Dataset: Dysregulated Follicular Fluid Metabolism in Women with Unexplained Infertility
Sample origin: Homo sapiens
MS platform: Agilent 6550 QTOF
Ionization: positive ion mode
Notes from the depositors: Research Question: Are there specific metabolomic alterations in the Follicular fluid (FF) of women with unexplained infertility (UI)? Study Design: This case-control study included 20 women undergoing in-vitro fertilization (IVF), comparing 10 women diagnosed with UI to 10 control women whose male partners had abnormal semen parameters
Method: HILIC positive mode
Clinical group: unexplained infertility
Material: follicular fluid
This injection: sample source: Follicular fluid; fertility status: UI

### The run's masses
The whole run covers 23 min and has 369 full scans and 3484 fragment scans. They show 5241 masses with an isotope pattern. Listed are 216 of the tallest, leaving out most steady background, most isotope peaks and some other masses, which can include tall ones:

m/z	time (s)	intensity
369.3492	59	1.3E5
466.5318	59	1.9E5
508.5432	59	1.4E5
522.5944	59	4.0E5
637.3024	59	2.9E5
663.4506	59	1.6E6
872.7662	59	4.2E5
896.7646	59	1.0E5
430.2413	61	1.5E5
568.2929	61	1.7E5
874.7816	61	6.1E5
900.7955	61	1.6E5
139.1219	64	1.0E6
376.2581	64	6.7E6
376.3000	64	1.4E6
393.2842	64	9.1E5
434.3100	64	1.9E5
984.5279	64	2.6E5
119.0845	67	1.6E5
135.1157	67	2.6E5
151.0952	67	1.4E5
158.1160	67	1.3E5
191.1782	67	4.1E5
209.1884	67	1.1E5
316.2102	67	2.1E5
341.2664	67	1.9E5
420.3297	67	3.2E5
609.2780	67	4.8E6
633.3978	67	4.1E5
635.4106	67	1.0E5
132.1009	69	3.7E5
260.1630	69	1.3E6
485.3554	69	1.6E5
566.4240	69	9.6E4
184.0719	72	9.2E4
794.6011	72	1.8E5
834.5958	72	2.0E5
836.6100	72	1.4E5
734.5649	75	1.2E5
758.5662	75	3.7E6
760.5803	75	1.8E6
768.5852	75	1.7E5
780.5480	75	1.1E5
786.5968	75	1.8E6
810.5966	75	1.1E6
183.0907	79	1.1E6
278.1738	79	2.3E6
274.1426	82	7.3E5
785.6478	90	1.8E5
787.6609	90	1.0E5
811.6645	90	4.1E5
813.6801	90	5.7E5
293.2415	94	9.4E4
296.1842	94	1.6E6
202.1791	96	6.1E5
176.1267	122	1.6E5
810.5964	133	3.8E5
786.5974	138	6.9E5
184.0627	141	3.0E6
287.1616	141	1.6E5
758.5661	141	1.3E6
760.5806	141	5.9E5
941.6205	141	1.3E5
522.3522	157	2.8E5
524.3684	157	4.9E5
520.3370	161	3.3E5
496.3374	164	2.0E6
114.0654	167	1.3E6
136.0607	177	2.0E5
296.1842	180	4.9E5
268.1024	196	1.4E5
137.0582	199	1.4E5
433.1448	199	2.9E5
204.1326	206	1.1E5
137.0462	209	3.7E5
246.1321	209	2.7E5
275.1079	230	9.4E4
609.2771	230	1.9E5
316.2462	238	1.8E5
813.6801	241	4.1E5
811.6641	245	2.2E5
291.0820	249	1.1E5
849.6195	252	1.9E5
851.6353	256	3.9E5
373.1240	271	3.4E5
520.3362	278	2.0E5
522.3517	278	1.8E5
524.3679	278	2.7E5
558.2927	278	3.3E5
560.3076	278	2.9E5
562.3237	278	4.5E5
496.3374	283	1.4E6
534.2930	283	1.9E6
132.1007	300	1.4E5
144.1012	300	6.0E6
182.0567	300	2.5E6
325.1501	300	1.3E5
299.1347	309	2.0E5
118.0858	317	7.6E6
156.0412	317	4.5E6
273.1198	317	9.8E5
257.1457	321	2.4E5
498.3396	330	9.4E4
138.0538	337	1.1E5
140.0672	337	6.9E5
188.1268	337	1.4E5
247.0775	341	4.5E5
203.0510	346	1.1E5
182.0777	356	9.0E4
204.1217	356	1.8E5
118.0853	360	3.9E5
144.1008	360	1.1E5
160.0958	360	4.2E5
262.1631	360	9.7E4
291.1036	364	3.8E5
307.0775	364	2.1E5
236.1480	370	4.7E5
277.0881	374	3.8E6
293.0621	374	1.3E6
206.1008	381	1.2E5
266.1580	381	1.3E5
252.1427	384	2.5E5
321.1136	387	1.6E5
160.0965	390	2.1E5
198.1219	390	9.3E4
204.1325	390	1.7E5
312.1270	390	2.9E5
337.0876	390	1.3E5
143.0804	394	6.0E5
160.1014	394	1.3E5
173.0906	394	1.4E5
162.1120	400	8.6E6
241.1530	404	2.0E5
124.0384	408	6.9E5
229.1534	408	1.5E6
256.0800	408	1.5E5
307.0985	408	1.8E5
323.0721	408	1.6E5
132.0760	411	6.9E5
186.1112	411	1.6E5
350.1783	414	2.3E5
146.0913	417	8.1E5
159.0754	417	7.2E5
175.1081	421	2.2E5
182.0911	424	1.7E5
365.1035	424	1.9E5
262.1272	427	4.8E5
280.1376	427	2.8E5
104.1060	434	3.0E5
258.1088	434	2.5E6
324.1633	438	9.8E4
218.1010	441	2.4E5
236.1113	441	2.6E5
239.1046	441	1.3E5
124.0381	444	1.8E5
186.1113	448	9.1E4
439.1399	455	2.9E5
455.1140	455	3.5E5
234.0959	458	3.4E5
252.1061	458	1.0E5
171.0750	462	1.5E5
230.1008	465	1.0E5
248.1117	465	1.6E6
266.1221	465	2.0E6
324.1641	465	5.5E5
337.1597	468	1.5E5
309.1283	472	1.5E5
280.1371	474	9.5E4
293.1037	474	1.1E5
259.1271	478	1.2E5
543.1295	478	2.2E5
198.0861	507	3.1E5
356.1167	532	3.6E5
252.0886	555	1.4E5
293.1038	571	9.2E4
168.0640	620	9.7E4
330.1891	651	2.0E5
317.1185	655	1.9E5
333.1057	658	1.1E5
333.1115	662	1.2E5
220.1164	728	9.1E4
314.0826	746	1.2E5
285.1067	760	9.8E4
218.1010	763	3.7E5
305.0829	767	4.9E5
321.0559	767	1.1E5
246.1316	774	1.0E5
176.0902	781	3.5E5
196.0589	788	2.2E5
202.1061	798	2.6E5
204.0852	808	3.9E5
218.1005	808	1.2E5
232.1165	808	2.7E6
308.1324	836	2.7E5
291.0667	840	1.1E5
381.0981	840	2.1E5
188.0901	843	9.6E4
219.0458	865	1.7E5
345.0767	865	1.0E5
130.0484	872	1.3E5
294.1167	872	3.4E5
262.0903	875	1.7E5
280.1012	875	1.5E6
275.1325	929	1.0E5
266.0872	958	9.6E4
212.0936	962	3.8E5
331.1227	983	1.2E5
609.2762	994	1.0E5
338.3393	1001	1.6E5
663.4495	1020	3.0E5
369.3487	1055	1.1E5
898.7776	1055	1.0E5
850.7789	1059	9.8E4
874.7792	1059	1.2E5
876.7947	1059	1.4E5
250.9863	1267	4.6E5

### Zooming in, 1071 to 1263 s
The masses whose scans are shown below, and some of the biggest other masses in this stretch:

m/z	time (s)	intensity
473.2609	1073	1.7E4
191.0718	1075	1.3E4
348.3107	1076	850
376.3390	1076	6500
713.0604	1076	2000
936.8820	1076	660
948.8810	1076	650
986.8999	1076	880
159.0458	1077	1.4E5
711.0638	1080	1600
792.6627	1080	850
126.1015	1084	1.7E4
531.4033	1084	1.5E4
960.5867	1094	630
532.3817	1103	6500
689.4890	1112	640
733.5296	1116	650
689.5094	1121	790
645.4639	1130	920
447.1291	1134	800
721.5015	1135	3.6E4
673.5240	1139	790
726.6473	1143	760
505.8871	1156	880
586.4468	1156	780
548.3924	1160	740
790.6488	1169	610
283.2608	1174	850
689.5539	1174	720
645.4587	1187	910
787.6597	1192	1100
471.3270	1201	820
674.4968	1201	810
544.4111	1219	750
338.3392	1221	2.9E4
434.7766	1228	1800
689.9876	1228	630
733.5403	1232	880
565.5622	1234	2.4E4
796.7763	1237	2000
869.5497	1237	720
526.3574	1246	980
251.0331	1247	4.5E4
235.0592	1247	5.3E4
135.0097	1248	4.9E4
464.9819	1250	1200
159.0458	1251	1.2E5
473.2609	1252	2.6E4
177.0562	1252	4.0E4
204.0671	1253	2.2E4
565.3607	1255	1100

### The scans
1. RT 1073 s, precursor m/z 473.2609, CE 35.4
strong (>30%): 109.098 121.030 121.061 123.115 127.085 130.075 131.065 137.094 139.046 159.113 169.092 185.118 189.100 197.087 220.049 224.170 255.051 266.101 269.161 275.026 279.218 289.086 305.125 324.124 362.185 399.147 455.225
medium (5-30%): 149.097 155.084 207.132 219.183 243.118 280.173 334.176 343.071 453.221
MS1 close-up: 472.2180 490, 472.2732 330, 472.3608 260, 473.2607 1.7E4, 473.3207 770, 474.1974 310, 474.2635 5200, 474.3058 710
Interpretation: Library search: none. No confident formula. Small ions: 155.084 C12H11+, 127.085 C6H11N2O+, 123.115 C9H15+.

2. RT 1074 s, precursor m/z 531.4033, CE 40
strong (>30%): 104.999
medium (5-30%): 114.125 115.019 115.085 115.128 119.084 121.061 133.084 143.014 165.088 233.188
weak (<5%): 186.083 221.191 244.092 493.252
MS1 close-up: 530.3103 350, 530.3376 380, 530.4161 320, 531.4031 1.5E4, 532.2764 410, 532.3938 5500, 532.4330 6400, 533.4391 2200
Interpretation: Ion formula probably C30H59O5S+. A better scan would help confirm this.
Possible structures for C30H58O5S [M+H]+ (probability):
- Didodecyl 3,3'-sulphinylbispropionate, CCCCCCCCCCCCOC(=O)CC[S+]([O-])CCC(=O)OCCCCCCCCCCCC: 0.24
- other: 0.76
Peak assignments:
- m/z 233.188 C16H25O+
- m/z 143.014 C6H7O2S+
- m/z 119.084 C9H11+
- m/z 115.019 C5H7OS+
- m/z 104.999 C3H5O2S+

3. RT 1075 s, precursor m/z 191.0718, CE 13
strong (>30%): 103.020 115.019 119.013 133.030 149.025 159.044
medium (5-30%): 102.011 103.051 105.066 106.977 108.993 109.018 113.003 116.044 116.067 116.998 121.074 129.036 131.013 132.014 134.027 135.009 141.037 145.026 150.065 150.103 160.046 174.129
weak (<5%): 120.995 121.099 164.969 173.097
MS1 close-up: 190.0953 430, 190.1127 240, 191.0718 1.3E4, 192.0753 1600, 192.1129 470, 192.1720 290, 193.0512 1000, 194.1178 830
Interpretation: Reads as iron adduct ion (FeC7H19O2+). A better scan would help confirm this.

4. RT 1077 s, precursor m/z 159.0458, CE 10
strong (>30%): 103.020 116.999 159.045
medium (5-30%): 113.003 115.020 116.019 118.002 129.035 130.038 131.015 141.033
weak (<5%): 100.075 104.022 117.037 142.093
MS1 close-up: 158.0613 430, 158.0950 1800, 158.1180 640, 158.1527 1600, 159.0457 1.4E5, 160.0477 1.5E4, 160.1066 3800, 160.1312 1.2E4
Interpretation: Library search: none. No confident formula. Mass differences fit C2H4 to 131.015, CH2O to 129.035, C3H6 to 116.999, C2H6O to 113.003.

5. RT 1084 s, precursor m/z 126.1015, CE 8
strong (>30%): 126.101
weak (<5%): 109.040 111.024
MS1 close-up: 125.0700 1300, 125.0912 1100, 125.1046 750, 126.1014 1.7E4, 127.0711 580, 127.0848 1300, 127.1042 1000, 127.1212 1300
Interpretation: Ion formula probably C6H12N3+. A better scan would help confirm this.

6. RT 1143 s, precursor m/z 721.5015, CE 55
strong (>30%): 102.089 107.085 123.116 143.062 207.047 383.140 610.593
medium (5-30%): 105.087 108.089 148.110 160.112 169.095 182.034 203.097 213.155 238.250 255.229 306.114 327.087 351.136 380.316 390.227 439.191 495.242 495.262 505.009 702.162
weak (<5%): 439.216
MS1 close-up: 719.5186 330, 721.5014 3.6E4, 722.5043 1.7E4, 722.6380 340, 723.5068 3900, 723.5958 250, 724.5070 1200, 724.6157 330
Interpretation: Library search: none. No confident formula. Small ions: 169.095 C8H13N2O2+, 148.110 C10H14N+, 123.116 C9H15+.

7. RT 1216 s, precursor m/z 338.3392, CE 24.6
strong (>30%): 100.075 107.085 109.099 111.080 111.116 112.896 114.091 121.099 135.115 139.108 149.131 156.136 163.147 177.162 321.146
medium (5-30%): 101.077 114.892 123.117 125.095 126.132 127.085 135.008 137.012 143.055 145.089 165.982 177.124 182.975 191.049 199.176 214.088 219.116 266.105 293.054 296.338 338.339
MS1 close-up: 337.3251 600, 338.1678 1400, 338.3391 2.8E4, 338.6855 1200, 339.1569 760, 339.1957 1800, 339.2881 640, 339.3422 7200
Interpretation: The ion is C22H44NO+.
Peak assignments:
- m/z 338.339 C22H44NO+ precursor
- m/z 177.162 C13H21+
- m/z 163.147 C12H19+
- m/z 149.131 C11H17+
- m/z 135.115 C10H15+
- m/z 125.095 C8H13O+
- m/z 121.099 C9H13+
- m/z 114.091 C6H12NO+
- m/z 111.116 C8H15+
- m/z 111.080 C7H11O+
- m/z 109.099 C8H13+
- m/z 107.085 C8H11+
- m/z 100.075 C5H10NO+

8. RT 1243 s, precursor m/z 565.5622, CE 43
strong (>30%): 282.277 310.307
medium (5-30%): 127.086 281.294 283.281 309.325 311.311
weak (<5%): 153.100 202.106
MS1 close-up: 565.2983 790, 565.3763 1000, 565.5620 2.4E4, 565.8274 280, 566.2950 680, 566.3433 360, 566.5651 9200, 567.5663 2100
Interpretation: Likely N-[2-(hexadecanoylamino)ethyl]octadecanamide, CCCCCCCCCCCCCCCCCC(=O)NCCNC(=O)CCCCCCCCCCCCCCC or a close isomer (C36H72N2O2, [M+H]+).
Peak assignments:
- m/z 310.307 C20H40NO+
- m/z 282.277 C18H36NO+
- m/z 153.100 C8H13N2O+
- m/z 127.086 C6H11N2O+

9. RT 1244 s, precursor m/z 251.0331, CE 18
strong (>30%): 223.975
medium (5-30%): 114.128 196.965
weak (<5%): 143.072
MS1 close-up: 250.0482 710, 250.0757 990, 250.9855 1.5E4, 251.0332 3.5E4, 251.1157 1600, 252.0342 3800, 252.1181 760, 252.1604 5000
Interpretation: Likely inorganic or metal-containing ion.

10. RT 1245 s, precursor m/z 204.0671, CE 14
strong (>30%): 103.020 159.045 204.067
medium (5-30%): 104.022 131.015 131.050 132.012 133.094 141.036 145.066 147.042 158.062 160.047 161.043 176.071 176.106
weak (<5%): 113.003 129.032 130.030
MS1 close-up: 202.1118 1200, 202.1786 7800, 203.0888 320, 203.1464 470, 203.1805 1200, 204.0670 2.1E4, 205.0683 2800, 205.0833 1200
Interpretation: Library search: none. No confident formula. Mass differences fit CH3NO to 159.045, CH2O2 to 158.062.

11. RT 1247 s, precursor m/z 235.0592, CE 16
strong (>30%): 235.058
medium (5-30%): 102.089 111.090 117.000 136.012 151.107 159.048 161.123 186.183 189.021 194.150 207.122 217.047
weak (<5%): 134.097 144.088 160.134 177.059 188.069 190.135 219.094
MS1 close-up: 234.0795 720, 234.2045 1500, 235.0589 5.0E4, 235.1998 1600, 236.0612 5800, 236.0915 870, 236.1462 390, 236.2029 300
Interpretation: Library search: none. No confident formula. Mass differences fit H2O to 217.047.

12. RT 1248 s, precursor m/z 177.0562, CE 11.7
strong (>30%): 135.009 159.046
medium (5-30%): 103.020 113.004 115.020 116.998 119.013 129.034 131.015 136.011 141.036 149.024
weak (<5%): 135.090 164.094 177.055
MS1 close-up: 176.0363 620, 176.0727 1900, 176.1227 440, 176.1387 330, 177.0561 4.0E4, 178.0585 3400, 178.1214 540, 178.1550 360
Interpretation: Reads as aluminium adduct ion (AlC5H12NO4+).

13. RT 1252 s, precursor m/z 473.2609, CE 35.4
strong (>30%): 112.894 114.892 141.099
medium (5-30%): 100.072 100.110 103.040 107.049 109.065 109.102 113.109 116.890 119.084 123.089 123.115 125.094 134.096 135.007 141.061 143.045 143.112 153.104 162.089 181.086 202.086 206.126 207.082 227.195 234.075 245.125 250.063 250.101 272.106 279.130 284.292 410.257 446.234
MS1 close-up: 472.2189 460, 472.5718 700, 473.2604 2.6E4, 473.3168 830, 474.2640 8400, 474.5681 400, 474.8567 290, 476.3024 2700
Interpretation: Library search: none. No confident formula. Small ions: 123.115 C9H15+, 119.084 C9H11+.

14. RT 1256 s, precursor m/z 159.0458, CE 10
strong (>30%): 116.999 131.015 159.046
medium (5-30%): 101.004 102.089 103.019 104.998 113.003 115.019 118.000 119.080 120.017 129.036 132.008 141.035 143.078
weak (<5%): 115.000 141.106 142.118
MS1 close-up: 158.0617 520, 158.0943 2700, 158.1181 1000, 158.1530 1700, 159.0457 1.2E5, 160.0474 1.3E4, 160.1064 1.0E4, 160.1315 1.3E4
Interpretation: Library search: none. No confident formula. Mass differences fit H2O to 141.035, C2H4 to 131.015, C3H6 to 116.999, C2H6O to 113.003.

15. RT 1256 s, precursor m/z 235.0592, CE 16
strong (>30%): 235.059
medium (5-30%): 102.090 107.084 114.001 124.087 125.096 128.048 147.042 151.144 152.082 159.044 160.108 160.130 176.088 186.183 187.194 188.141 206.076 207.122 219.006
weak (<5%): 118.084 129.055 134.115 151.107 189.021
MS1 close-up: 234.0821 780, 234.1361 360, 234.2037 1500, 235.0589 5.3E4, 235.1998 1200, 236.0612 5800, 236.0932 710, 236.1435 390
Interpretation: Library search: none. No confident formula. Small ions: 128.048 C9H6N+, 102.090 C5H12NO+.

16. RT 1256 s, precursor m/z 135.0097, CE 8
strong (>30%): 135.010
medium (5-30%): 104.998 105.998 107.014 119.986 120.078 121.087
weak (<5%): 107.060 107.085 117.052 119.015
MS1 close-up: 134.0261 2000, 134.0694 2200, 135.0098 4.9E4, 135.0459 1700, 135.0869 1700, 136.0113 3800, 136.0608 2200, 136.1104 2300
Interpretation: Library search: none. No confident formula. Mass differences fit CO to 107.014, CH2O to 104.998.

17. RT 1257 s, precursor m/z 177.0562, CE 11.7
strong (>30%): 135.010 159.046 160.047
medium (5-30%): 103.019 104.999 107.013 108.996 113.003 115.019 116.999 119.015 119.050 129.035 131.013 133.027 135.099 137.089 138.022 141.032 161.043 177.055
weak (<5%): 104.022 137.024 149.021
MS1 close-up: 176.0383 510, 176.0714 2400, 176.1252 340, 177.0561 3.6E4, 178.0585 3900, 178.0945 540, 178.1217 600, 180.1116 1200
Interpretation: Reads as aluminium adduct ion (AlC5H12NO4+).

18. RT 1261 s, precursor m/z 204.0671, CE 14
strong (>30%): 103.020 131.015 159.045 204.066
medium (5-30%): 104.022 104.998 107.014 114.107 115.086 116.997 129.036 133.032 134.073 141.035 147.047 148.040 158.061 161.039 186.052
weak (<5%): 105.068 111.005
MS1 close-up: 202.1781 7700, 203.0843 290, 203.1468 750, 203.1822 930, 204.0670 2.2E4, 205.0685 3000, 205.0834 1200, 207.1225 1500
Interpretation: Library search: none. No confident formula. Mass differences fit CH3NO to 159.045.

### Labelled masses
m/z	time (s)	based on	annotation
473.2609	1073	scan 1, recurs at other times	unknown (perhaps background, or a peak's tail)
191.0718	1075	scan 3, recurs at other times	probably an iron adduct ion (perhaps background, or a peak's tail)
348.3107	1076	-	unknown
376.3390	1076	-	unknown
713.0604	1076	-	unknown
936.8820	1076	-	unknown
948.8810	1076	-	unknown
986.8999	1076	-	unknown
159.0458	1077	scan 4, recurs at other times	unknown (perhaps background, or a peak's tail)
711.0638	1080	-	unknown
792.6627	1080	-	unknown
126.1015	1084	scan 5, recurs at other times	tentatively C6H12N3+ (perhaps background, or a peak's tail)
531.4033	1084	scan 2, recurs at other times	tentatively C30H59O5S+ (perhaps background, or a peak's tail)
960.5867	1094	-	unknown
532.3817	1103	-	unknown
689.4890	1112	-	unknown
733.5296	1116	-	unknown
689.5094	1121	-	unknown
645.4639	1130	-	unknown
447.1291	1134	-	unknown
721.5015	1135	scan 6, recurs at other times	unknown (perhaps background, or a peak's tail)
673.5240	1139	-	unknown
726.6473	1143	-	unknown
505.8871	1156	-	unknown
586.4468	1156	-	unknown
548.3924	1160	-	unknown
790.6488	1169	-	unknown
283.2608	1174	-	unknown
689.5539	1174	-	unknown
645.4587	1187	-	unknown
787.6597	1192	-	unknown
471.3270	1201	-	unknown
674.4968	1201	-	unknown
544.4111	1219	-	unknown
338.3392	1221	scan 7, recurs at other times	C22H44NO+ (perhaps background, or a peak's tail)
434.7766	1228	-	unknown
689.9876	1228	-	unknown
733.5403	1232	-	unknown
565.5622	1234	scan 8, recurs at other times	likely N-[2-(hexadecanoylamino)ethyl]octadecanamide or an isomer, C36H72N2O2 [M+H]+, usually a lab contaminant (perhaps background, or a peak's tail)
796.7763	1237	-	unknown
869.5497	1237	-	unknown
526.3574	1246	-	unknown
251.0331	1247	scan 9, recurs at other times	probably an inorganic or metal-containing ion (perhaps background, or a peak's tail)
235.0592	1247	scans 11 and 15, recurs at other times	unknown (perhaps background, or a peak's tail)
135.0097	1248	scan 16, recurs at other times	unknown (perhaps background, or a peak's tail)
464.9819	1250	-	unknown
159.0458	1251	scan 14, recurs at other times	unknown (perhaps background, or a peak's tail)
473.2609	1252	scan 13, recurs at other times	unknown (perhaps background, or a peak's tail)
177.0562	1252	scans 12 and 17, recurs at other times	probably an aluminium adduct ion (perhaps background, or a peak's tail)
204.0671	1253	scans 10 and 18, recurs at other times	unknown (perhaps background, or a peak's tail)
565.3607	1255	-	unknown